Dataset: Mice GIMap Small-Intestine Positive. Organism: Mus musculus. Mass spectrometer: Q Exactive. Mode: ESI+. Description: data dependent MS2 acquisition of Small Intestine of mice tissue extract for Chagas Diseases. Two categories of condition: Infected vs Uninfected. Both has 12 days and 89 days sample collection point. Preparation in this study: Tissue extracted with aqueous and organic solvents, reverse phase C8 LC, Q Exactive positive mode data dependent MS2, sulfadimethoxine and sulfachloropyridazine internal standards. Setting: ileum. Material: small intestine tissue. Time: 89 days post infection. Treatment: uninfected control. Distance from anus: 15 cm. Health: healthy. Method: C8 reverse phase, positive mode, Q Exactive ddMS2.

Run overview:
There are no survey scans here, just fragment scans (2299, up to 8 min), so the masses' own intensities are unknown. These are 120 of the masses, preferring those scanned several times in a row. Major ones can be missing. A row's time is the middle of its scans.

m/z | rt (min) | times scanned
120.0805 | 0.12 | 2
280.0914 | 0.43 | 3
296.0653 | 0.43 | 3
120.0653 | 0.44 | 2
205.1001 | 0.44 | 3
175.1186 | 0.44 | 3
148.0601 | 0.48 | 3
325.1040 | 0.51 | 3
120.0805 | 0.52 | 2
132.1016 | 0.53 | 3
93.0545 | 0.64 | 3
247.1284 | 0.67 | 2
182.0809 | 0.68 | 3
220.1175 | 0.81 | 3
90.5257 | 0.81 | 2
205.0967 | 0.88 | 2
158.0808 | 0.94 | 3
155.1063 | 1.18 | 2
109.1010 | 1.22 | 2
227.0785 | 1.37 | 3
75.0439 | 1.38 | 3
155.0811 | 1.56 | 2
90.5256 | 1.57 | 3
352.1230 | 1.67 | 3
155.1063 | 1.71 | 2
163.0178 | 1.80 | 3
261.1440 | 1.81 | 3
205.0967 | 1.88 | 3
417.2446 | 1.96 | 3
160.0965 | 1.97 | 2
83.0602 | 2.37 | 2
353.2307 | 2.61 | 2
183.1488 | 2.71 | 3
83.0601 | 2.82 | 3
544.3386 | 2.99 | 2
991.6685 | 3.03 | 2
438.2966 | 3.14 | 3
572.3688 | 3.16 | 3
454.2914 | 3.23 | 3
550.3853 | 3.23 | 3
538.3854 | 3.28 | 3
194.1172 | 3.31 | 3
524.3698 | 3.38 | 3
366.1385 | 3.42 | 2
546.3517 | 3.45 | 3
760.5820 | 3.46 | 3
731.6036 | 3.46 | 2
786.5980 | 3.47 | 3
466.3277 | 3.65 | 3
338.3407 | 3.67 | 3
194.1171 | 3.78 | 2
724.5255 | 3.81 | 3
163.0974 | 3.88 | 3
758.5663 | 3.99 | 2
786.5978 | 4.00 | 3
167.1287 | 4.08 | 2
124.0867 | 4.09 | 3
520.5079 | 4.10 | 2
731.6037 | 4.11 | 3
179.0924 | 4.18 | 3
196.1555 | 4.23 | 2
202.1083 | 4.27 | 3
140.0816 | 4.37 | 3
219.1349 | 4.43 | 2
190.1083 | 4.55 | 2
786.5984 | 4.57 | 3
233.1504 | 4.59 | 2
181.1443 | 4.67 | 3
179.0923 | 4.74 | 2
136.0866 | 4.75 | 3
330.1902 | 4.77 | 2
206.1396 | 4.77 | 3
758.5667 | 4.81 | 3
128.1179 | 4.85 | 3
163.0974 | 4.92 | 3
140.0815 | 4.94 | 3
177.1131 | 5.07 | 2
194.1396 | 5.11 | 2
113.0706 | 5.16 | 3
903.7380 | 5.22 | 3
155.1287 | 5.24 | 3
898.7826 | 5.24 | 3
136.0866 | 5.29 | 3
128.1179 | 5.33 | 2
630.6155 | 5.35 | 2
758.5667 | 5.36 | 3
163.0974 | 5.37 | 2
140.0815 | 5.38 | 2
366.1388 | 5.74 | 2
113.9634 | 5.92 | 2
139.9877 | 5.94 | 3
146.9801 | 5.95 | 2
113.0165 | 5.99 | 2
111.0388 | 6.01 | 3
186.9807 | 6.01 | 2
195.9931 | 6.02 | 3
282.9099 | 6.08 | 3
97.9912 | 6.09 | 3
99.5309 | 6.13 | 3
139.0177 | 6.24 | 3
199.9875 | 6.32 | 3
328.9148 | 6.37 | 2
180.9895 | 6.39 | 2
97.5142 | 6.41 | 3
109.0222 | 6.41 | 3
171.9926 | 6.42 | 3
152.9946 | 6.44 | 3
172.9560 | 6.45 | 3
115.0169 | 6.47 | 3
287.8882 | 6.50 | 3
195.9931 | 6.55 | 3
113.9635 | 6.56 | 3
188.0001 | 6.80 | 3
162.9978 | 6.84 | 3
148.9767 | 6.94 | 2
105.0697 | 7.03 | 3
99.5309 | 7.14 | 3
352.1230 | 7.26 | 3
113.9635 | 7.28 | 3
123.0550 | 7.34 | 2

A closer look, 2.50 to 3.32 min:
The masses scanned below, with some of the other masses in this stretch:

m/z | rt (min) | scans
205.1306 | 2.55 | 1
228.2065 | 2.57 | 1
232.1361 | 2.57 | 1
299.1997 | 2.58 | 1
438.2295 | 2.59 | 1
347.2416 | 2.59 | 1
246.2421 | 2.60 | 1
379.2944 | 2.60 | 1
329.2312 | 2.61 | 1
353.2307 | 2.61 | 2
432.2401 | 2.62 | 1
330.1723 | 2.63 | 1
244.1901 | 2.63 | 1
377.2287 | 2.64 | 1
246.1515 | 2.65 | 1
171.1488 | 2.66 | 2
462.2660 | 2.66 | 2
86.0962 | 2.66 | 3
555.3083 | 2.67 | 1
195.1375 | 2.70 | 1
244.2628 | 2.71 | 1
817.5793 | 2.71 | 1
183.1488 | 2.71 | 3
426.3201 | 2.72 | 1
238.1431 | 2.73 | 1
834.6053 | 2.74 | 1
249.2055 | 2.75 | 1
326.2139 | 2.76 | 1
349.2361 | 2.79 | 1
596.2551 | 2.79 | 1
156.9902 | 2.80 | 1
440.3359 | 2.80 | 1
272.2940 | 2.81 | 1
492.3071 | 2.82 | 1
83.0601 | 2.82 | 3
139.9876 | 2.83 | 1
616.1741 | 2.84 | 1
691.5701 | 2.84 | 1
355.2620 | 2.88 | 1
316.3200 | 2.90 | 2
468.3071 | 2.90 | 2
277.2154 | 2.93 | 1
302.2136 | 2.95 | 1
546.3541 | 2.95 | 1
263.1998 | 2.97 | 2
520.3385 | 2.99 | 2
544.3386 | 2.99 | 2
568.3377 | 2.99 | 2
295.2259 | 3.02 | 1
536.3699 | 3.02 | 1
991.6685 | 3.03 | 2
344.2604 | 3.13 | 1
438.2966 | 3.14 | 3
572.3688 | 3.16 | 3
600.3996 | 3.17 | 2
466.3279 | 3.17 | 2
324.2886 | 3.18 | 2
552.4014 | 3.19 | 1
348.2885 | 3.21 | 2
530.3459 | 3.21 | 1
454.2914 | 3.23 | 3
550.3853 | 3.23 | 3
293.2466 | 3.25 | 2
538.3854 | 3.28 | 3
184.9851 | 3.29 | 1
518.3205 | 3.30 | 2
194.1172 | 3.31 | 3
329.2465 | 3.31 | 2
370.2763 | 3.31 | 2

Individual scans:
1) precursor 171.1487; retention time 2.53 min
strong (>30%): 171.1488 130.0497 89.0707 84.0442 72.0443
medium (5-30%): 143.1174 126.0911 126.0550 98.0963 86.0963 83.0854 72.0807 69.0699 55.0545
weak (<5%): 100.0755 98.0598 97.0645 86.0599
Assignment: Ion C9H19N2O+, likely [M+H]+ of C9H18N2O; structure open.
Annotated peaks: m/z 55.0545 C4H7+ (loss of C5H12N2O); m/z 69.0699 C5H9+ (loss of C4H10N2O); m/z 72.0443 C3H6NO+ (loss of C6H13N); m/z 72.0807 C4H10N+ (loss of C5H9NO); m/z 83.0854 C6H11+ (loss of C3H8N2O); m/z 84.0442 C4H6NO+ (loss of C5H13N); m/z 86.0599 C4H8NO+ (loss of C5H11N); m/z 86.0963 C5H12N+ (loss of C4H7NO); m/z 89.0707 C3H9N2O+ (loss of C6H10); m/z 98.0963 C6H12N+ (loss of C3H7NO); m/z 100.0755 C5H10NO+ (loss of C4H9N); m/z 126.0911 C7H12NO+ (loss of C2H7N); m/z 143.1174 C7H15N2O+ (loss of C2H4); m/z 171.1488 C9H19N2O+ (precursor)
Possible structures for C9H18N2O [M+H]+ (probability): 3-Cyclohexyl-1,1-dimethylurea, CN(C)C(=O)NC1CCCCC1 0.21; something else 0.79

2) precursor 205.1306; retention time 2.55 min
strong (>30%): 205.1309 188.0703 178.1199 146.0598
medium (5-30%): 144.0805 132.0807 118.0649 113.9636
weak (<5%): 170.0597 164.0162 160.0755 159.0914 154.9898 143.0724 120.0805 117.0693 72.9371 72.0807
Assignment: Ion formula probably C10H18N2NaO+.

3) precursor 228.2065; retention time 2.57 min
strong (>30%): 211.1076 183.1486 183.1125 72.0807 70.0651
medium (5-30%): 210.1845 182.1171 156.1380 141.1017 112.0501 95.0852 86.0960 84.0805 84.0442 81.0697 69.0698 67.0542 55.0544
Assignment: Ion formula probably C12H26N3O+. The call may need more than this one scan.
Annotated peaks: m/z 55.0544 C4H7+ (loss of C8H19N3O); m/z 67.0542 C5H7+ (loss of C7H19N3O); m/z 69.0698 C5H9+ (loss of C7H17N3O); m/z 70.0651 C4H8N+ (loss of C8H18N2O); m/z 72.0807 C4H10N+ (loss of C8H16N2O); m/z 81.0697 C6H9+ (loss of C6H17N3O); m/z 84.0442 C4H6NO+ (loss of C8H20N2); m/z 84.0805 C5H10N+ (loss of C7H16N2O); m/z 86.0960 C5H12N+ (loss of C7H14N2O); m/z 95.0852 C7H11+ (loss of C5H15N3O); m/z 141.1017 C7H13N2O+ (loss of C5H13N); m/z 156.1380 C9H18NO+ (loss of C3H8N2); m/z 183.1486 C10H19N2O+ (loss of C2H7N)

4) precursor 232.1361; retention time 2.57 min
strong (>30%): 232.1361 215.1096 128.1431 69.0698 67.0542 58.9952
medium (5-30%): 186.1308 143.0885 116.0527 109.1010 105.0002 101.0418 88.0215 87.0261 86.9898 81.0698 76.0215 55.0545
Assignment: [M+H]+ of C11H21NO2S, probably 2-heptyl-1,3-thiazolidine-4-carboxylic acid, CCCCCCCC1NC(C(=O)O)CS1. Likely class: Carboxylic acids and derivatives.
Annotated peaks: m/z 55.0545 C4H7+ (loss of C7H15NO2S); m/z 58.9952 C2H3S+ (loss of C9H19NO2); m/z 67.0542 C5H7+ (loss of C6H15NO2S); m/z 69.0698 C5H9+ (loss of C6H13NO2S); m/z 76.0215 C2H6NS+ (loss of C9H16O2); m/z 81.0698 C6H9+ (loss of C5H13NO2S); m/z 86.9898 C3H3OS+ (loss of C8H19NO); m/z 87.0261 C4H7S+ (loss of C7H15NO2); m/z 88.0215 C3H6NS+ (loss of C8H16O2); m/z 101.0418 C5H9S+ (loss of C6H13NO2); m/z 105.0002 C3H5O2S+ (loss of C8H17N); m/z 109.1010 C8H13+ (loss of C3H9NO2S); m/z 116.0527 C5H10NS+ (loss of C6H12O2); m/z 128.1431 C8H18N+ (loss of C3H4O2S); m/z 143.0885 C8H15S+ (loss of C3H7NO2); m/z 186.1308 C10H20NS+ (loss of CH2O2); m/z 215.1096 C11H19O2S+ (loss of NH3); m/z 232.1361 C11H22NO2S+ (precursor)
Possible structures for C11H21NO2S [M+H]+ (probability): 2-heptyl-1,3-thiazolidine-4-carboxylic acid, CCCCCCCC1NC(C(=O)O)CS1 0.71; 2-heptan-3-yl-1,3-thiazolidine-4-carboxylic acid, CCCCC(CC)C1NC(C(=O)O)CS1 0.03; something else 0.26

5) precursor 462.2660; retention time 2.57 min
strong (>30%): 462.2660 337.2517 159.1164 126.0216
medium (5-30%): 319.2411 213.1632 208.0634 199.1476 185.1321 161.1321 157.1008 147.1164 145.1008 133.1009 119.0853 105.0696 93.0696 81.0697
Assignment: Ion formula probably C26H40NO4S+.
Annotated peaks: m/z 81.0697 C6H9+; m/z 93.0696 C7H9+; m/z 105.0696 C8H9+; m/z 119.0853 C9H11+; m/z 126.0216 C2H8NO3S+; m/z 133.1009 C10H13+; m/z 145.1008 C11H13+; m/z 147.1164 C11H15+; m/z 157.1008 C12H13+; m/z 159.1164 C12H15+; m/z 161.1321 C12H17+; m/z 185.1321 C14H17+; m/z 199.1476 C15H19+; m/z 208.0634 C7H14NO4S+; m/z 213.1632 C16H21+; m/z 319.2411 C24H31+; m/z 337.2517 C24H33O+ (loss of C2H7NO3S); m/z 462.2660 C26H40NO4S+ (precursor)

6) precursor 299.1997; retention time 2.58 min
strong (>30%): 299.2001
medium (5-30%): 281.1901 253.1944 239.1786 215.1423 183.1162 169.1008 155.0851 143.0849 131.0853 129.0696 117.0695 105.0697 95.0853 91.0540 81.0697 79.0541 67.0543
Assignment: Losses from the precursor: H2O to 281.1901, CH2O2 to 253.1944, C2H4O2 to 239.1786. By mass alone: 169.1008 C13H13+, 155.0851 C12H11+, 143.0849 C11H11+, 131.0853 C10H11+, 129.0696 C10H9+, 117.0695 C9H9+, 105.0697 C8H9+, 95.0853 C7H11+, 91.0540 C7H7+, 81.0697 C6H9+, 79.0541 C6H7+, 67.0543 C5H7+. Possible markers: 91.0540 (benzyl or tropylium). Formula: undetermined. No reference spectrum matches.

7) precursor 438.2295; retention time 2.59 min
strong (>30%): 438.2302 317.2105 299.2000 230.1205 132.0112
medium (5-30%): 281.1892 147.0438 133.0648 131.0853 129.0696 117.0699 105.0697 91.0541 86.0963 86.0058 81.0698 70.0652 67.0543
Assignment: Ion formula probably C23H36NO5S+.
Annotated peaks: m/z 67.0543 C5H7+; m/z 70.0652 C4H8N+; m/z 81.0698 C6H9+; m/z 86.0058 C3H4NS+; m/z 86.0963 C5H12N+; m/z 91.0541 C7H7+; m/z 105.0697 C8H9+; m/z 117.0699 C9H9+; m/z 129.0696 C10H9+; m/z 131.0853 C10H11+; m/z 132.0112 C4H6NO2S+; m/z 133.0648 C9H9O+; m/z 147.0438 C9H7O2+; m/z 230.1205 C11H20NO2S+; m/z 281.1892 C20H25O+; m/z 299.2000 C20H27O2+ (loss of C3H9NO3S); m/z 317.2105 C20H29O3+ (loss of C3H7NO2S); m/z 438.2302 C23H36NO5S+ (precursor)

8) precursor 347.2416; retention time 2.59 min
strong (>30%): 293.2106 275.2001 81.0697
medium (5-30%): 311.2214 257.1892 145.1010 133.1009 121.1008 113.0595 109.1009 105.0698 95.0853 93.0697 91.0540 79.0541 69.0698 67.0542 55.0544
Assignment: Ion C18H35O6+, likely [M+H]+ of C18H34O6; structure open. Likely class: Fatty Acyls.
Annotated peaks: m/z 55.0544 C4H7+; m/z 67.0542 C5H7+; m/z 69.0698 C5H9+; m/z 79.0541 C6H7+; m/z 81.0697 C6H9+; m/z 91.0540 C7H7+; m/z 93.0697 C7H9+; m/z 95.0853 C7H11+; m/z 105.0698 C8H9+; m/z 109.1009 C8H13+; m/z 113.0595 C6H9O2+; m/z 121.1008 C9H13+; m/z 133.1009 C10H13+; m/z 145.1010 C11H13+; m/z 257.1892 C18H25O+; m/z 275.2001 C18H27O2+; m/z 293.2106 C18H29O3+ (loss of 3 H2O); m/z 311.2214 C18H31O4+ (loss of 2 H2O)

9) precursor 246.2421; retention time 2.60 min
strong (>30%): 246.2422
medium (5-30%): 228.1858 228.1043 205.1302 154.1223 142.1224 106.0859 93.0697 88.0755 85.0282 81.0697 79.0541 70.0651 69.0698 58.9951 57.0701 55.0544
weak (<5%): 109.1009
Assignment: Ion formula C14H32NO2+; adduct and structure open.
Annotated peaks: m/z 55.0544 C4H7+; m/z 57.0701 C4H9+ (loss of C10H23NO2); m/z 69.0698 C5H9+; m/z 79.0541 C6H7+; m/z 81.0697 C6H9+; m/z 93.0697 C7H9+; m/z 109.1009 C8H13+; m/z 246.2422 C14H32NO2+ (precursor)

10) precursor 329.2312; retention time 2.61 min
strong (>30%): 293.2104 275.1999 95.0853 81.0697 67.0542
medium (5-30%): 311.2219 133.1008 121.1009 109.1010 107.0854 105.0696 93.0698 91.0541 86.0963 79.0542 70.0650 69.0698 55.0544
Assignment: Comes out with scan 8, and the two masses fit one molecule, C18H34O6, as [M+H]+ there and [M+H-H2O]+ here. Without that clue: Losses from the precursor: H2O to 311.2219, 2 H2O to 293.2104, 3 H2O to 275.1999. By mass alone: 133.1008 C10H13+, 121.1009 C9H13+, 109.1010 C8H13+, 107.0854 C8H11+, 105.0696 C8H9+, 95.0853 C7H11+, 93.0698 C7H9+, 91.0541 C7H7+, 86.0963 C5H12N+, 81.0697 C6H9+, 79.0542 C6H7+, 70.0650 C4H8N+, 69.0698 C5H9+, 67.0542 C5H7+, 55.0544 C4H7+. Possible markers: 86.0963 (leucine or isoleucine immonium), 70.0650 (proline immonium). Formula: undetermined. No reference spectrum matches.

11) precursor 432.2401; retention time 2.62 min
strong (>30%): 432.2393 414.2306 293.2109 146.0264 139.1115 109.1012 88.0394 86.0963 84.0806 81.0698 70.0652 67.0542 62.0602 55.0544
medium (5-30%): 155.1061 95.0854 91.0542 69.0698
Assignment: Losses from the precursor: H2O to 414.2306. Candidate ion formulas, none certain: C21H38NO6S+ 0.87; C24H35ClN3O2+ 0.13. The first would be C21H37NO6S as [M+H]+. If C21H38NO6S+: fragments: 414.2306 C21H36NO5S+, 293.2109 C18H29O3+, 155.1061 C9H15O2+, 146.0264 C5H8NO2S+, 139.1115 C9H15O+, 109.1012 C8H13+, 95.0854 C7H11+, 91.0542 C7H7+, 88.0394 C3H6NO2+, 86.0963 C5H12N+, 84.0806 C5H10N+, 81.0698 C6H9+, 70.0652 C4H8N+, 69.0698 C5H9+, 67.0542 C5H7+, 62.0602 C2H8NO+, 55.0544 C4H7+. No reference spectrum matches.

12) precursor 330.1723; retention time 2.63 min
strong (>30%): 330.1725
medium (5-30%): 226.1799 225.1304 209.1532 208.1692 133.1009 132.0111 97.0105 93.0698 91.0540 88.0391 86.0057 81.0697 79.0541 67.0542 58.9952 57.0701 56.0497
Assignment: Ion formula C16H28NO4S+; adduct and structure open. This scan alone may not settle the call.
Annotated peaks: m/z 56.0497 C3H6N+; m/z 57.0701 C4H9+; m/z 58.9952 C2H3S+; m/z 67.0542 C5H7+; m/z 79.0541 C6H7+; m/z 81.0697 C6H9+; m/z 86.0057 C3H4NS+; m/z 88.0391 C3H6NO2+; m/z 91.0540 C7H7+; m/z 93.0698 C7H9+; m/z 97.0105 C5H5S+; m/z 132.0111 C4H6NO2S+ (loss of C12H22O2); m/z 133.1009 C10H13+ (loss of C6H15NO4S); m/z 208.1692 C13H22NO+ (loss of C3H6O3S); m/z 209.1532 C13H21O2+ (loss of C3H7NO2S); m/z 225.1304 C13H21OS+ (loss of C3H7NO3); m/z 226.1799 C13H24NO2+ (loss of C3H4O2S); m/z 330.1725 C16H28NO4S+ (precursor)

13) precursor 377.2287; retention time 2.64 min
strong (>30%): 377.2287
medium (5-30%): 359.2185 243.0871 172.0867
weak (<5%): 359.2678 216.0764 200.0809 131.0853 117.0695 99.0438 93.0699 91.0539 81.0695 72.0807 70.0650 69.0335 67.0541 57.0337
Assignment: Ion formula probably C20H34NaO5+. This ion alone may not settle the call.

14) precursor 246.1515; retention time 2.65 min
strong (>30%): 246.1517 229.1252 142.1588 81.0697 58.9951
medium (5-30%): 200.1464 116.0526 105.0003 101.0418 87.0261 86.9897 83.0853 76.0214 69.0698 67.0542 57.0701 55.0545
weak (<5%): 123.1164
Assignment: [M+H]+ of C12H23NO2S, probably 2-octyl-1,3-thiazolidine-4-carboxylic acid, CCCCCCCCC1NC(C(=O)O)CS1. Likely class: Carboxylic acids and derivatives.
Annotated peaks: m/z 55.0545 C4H7+ (loss of C8H17NO2S); m/z 57.0701 C4H9+ (loss of C8H15NO2S); m/z 58.9951 C2H3S+ (loss of C10H21NO2); m/z 67.0542 C5H7+ (loss of C7H17NO2S); m/z 69.0698 C5H9+ (loss of C7H15NO2S); m/z 76.0214 C2H6NS+ (loss of C10H18O2); m/z 81.0697 C6H9+ (loss of C6H15NO2S); m/z 83.0853 C6H11+ (loss of C6H13NO2S); m/z 86.9897 C3H3OS+ (loss of C9H21NO); m/z 87.0261 C4H7S+ (loss of C8H17NO2); m/z 101.0418 C5H9S+ (loss of C7H15NO2); m/z 105.0003 C3H5O2S+ (loss of C9H19N); m/z 116.0526 C5H10NS+ (loss of C7H14O2); m/z 123.1164 C9H15+ (loss of C3H9NO2S); m/z 142.1588 C9H20N+ (loss of C3H4O2S); m/z 200.1464 C11H22NS+ (loss of CH2O2); m/z 229.1252 C12H21O2S+ (loss of NH3); m/z 246.1517 C12H24NO2S+ (precursor)
Possible structures for C12H23NO2S [M+H]+ (probability): 2-octyl-1,3-thiazolidine-4-carboxylic acid, CCCCCCCCC1NC(C(=O)O)CS1 0.70; something else 0.30

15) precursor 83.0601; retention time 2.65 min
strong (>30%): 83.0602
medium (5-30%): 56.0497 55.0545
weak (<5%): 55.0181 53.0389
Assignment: Ion C4H7N2+, likely [M+H]+ of C4H6N2; structure open.

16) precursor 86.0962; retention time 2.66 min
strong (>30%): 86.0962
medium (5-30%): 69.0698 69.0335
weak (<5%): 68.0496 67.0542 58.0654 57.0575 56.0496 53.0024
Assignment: Ion C5H12N+, likely [M+H]+ of C5H11N; structure open.
Annotated peaks: m/z 56.0496 C3H6N+ (loss of C2H6); m/z 58.0654 C3H8N+ (loss of C2H4); m/z 69.0698 C5H9+ (loss of NH3); m/z 86.0962 C5H12N+ (precursor)
Possible structures for C5H11N [M+H]+ (probability): pentan-2-imine, CCCC(C)=N 0.10; Piperidine, C1CCNCC1 0.10; something else 0.80

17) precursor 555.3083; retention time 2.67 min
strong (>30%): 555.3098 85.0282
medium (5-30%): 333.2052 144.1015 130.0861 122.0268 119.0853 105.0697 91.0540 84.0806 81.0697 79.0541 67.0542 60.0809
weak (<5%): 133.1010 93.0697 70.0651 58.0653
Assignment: Candidate ion formulas, none certain: C28H47N2O7S+ 0.60. If C28H47N2O7S+: fragment formulas: 333.2052 C20H29O4+, 144.1015 C7H14NO2+, 133.1010 C10H13+, 130.0861 C6H12NO2+, 122.0268 C3H8NO2S+, 119.0853 C9H11+, 105.0697 C8H9+, 93.0697 C7H9+, 91.0540 C7H7+, 85.0282 C4H5O2+, 84.0806 C5H10N+, 81.0697 C6H9+, 79.0541 C6H7+, 70.0651 C4H8N+, 67.0542 C5H7+, 60.0809 C3H10N+, 58.0653 C3H8N+. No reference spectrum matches.

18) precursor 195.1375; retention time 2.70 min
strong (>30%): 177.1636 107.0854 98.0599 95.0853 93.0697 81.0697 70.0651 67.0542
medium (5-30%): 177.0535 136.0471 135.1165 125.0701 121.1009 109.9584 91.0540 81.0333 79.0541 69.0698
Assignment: Losses from the precursor: C2H4O2 to 135.1165. By mass alone: 135.1165 C10H15+, 121.1009 C9H13+, 107.0854 C8H11+, 95.0853 C7H11+, 93.0697 C7H9+, 91.0540 C7H7+, 81.0697 C6H9+, 81.0333 C5H5O+, 79.0541 C6H7+, 69.0698 C5H9+, 67.0542 C5H7+. Possible markers: 91.0540 (benzyl or tropylium). Formula: undetermined. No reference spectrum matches.

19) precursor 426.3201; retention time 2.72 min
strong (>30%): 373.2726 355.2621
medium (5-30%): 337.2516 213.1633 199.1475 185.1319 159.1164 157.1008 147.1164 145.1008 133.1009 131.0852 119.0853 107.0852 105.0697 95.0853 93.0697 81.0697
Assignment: Putatively cholic acid (C24H40O5, [M+NH4]+): CC(CCC(=O)O)C1CCC2C3C(O)CC4CC(O)CCC4(C)C3CC(O)C12C Isomers are not excluded.
Annotated peaks: m/z 81.0697 C6H9+; m/z 93.0697 C7H9+; m/z 95.0853 C7H11+; m/z 105.0697 C8H9+; m/z 107.0852 C8H11+; m/z 119.0853 C9H11+; m/z 131.0852 C10H11+; m/z 133.1009 C10H13+; m/z 145.1008 C11H13+; m/z 147.1164 C11H15+; m/z 157.1008 C12H13+; m/z 159.1164 C12H15+; m/z 185.1319 C14H17+; m/z 199.1475 C15H19+; m/z 213.1633 C16H21+; m/z 337.2516 C24H33O+; m/z 355.2621 C24H35O2+; m/z 373.2726 C24H37O3+ (loss of 2 H2O + NH3)

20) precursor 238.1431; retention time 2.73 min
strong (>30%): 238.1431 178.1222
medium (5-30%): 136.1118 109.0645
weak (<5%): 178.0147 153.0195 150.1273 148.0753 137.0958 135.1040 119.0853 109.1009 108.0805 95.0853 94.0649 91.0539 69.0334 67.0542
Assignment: Ion C13H20NO3+, likely [M+H]+ of C13H19NO3; structure open. Likely class: Azoles.
Annotated peaks: m/z 109.0645 C7H9O+ (loss of C6H11NO2); m/z 136.1118 C9H14N+ (loss of C4H6O3); m/z 137.0958 C9H13O+ (loss of C4H7NO2); m/z 178.1222 C11H16NO+ (loss of C2H4O2); m/z 238.1431 C13H20NO3+ (precursor)

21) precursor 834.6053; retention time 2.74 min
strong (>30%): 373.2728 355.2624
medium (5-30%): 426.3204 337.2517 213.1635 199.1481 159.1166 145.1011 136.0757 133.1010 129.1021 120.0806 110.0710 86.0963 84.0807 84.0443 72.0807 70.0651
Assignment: Elutes with scan 19, and together they fit one molecule, C24H40O5, as [M+NH4]+ there and [2M+NH4]+ here. Tentatively cholic acid, CC(CCC(=O)O)C1CCC2C3C(O)CC4CC(O)CCC4(C)C3CC(O)C12C (C24H40O5, [2M+NH4]+). Likely class: Steroids and steroid derivatives. This ion alone may not settle the call.
Annotated peaks: m/z 70.0651 C4H8N+; m/z 72.0807 C4H10N+; m/z 84.0443 C4H6NO+; m/z 84.0807 C5H10N+; m/z 86.0963 C5H12N+; m/z 120.0806 C8H10N+; m/z 133.1010 C10H13+; m/z 136.0757 C8H10NO+; m/z 145.1011 C11H13+; m/z 159.1166 C12H15+; m/z 199.1481 C15H19+; m/z 213.1635 C16H21+; m/z 337.2517 C24H33O+; m/z 355.2624 C24H35O2+; m/z 373.2728 C24H37O3+; m/z 426.3204 C24H44NO5+

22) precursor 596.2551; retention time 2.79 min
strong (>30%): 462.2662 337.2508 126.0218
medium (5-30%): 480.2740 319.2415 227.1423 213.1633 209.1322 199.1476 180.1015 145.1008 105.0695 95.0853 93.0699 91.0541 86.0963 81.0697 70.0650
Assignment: Ion formula probably C26H46NO10S2+. Likely class: Steroids and steroid derivatives.
Annotated peaks: m/z 70.0650 C4H8N+; m/z 81.0697 C6H9+; m/z 86.0963 C5H12N+; m/z 91.0541 C7H7+; m/z 93.0699 C7H9+; m/z 95.0853 C7H11+; m/z 105.0695 C8H9+; m/z 126.0218 C2H8NO3S+; m/z 145.1008 C11H13+; m/z 180.1015 C10H14NO2+; m/z 199.1476 C15H19+; m/z 209.1322 C16H17+; m/z 213.1633 C16H21+; m/z 227.1423 C16H19O+; m/z 319.2415 C24H31+; m/z 337.2508 C24H33O+

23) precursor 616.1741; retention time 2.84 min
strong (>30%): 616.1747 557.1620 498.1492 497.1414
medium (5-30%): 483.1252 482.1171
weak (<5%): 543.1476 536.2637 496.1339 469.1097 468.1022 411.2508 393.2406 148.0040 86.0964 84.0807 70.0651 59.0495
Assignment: Candidate ion formulas, none certain: C40H26NO6+ 0.21. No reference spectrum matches.

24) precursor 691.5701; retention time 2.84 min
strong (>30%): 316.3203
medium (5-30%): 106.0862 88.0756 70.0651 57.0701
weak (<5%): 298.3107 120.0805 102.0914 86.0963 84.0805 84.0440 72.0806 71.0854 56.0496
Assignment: By mass alone: 106.0862 C4H12NO2+, 88.0756 C4H10NO+, 70.0651 C4H8N+, 57.0701 C4H9+. Formula: undetermined. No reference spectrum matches.

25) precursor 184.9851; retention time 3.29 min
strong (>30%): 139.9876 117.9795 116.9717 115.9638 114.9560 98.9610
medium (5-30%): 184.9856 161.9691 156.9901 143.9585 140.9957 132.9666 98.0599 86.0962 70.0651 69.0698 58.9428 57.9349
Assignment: Reads as inorganic or metal-containing ion.

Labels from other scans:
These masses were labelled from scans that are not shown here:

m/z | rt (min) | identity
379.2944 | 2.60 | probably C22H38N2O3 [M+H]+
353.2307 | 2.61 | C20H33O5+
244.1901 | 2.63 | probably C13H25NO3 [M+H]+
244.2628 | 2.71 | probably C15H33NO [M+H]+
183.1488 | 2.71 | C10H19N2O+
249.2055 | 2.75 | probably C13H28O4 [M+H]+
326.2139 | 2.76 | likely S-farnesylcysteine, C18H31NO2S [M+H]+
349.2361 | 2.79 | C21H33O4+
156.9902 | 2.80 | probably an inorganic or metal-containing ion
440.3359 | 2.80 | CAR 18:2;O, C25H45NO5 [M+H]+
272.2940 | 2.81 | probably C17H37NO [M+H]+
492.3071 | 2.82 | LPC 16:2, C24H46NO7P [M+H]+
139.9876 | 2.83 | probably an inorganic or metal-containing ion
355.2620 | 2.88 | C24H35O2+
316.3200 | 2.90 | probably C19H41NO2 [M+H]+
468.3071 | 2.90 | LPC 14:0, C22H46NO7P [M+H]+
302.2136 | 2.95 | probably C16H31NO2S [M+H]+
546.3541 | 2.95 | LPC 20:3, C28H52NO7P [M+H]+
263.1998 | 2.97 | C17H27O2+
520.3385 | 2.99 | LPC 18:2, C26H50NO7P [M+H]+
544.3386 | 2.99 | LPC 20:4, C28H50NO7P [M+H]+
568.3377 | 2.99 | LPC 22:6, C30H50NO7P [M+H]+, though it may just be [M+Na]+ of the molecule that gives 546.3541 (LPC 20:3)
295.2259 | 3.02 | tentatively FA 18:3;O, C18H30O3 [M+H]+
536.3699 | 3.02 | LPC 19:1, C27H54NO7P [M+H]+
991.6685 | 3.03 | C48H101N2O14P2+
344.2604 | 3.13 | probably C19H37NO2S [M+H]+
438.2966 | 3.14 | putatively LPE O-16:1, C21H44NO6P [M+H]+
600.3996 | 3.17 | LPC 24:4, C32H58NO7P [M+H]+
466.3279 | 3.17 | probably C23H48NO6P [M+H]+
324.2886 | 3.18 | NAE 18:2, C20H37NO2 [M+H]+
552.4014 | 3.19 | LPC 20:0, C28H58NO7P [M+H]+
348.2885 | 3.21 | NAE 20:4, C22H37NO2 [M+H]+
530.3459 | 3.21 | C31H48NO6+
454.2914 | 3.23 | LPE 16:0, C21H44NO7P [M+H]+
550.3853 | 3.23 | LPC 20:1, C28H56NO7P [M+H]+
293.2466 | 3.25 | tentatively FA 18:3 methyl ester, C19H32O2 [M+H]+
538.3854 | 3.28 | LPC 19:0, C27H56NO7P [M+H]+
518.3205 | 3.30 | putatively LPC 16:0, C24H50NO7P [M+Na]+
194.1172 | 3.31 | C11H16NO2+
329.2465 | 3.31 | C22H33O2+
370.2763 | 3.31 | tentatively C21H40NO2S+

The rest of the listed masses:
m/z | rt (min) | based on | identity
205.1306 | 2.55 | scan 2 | tentatively C10H18N2NaO+
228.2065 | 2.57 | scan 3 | tentatively C12H26N3O+
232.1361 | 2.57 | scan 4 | likely 2-heptyl-1,3-thiazolidine-4-carboxylic acid, C11H21NO2S [M+H]+
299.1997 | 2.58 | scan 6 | unassigned
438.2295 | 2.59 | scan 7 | tentatively C23H36NO5S+
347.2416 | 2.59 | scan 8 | probably C18H34O6 [M+H]+
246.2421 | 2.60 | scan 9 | C14H32NO2+
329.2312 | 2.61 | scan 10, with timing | probably [M+H-H2O]+ of the molecule that gives 347.2416 (C18H34O6)
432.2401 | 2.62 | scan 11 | unassigned
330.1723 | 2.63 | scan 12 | probably C16H28NO4S+
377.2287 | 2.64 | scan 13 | tentatively C20H34NaO5+
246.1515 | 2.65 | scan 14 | likely 2-octyl-1,3-thiazolidine-4-carboxylic acid, C12H23NO2S [M+H]+
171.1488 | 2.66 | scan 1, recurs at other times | probably C9H18N2O [M+H]+ (perhaps background, or a peak's tail)
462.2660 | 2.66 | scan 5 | tentatively C26H40NO4S+
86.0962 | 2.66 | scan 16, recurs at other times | probably C5H11N [M+H]+ (perhaps background, or a peak's tail)
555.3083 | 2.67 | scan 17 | unassigned
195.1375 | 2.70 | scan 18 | unassigned
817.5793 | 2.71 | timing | probably [2M+H]+ of the molecule that gives 426.3201 (putatively cholic acid)
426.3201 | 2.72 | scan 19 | putatively cholic acid, C24H40O5 [M+NH4]+
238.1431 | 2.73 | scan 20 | probably C13H19NO3 [M+H]+
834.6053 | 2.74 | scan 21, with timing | probably [2M+NH4]+ of the molecule that gives 426.3201 (putatively cholic acid)
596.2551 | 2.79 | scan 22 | tentatively C26H46NO10S2+
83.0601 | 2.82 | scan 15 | probably C4H6N2 [M+H]+
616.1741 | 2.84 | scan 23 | unassigned
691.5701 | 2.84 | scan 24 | unassigned
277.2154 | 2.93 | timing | probably [M+H-H2O]+ of the molecule that gives 295.2259 (tentatively FA 18:3;O)
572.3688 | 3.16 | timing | probably [M+Na]+ of the molecule that gives 550.3853 (LPC 20:1)
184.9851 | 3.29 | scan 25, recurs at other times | probably an inorganic or metal-containing ion (perhaps background, or a peak's tail)

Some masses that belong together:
- At 2.59 min, 2 masses probably come from one molecule, C18H34O6: 347.2416 [M+H]+ and 329.2312 [M+H-H2O]+.
- At 2.72 min, 3 masses probably come from one molecule, putatively cholic acid (C24H40O5): 426.3201 [M+NH4]+, 817.5793 [2M+H]+ and 834.6053 [2M+NH4]+.
- At 3.02 min, 2 masses probably come from one molecule, tentatively FA 18:3;O (C18H30O3): 295.2259 [M+H]+ and 277.2154 [M+H-H2O]+.
- At 3.23 min, 2 masses probably come from one molecule, LPC 20:1 (C28H56NO7P): 550.3853 [M+H]+ and 572.3688 [M+Na]+.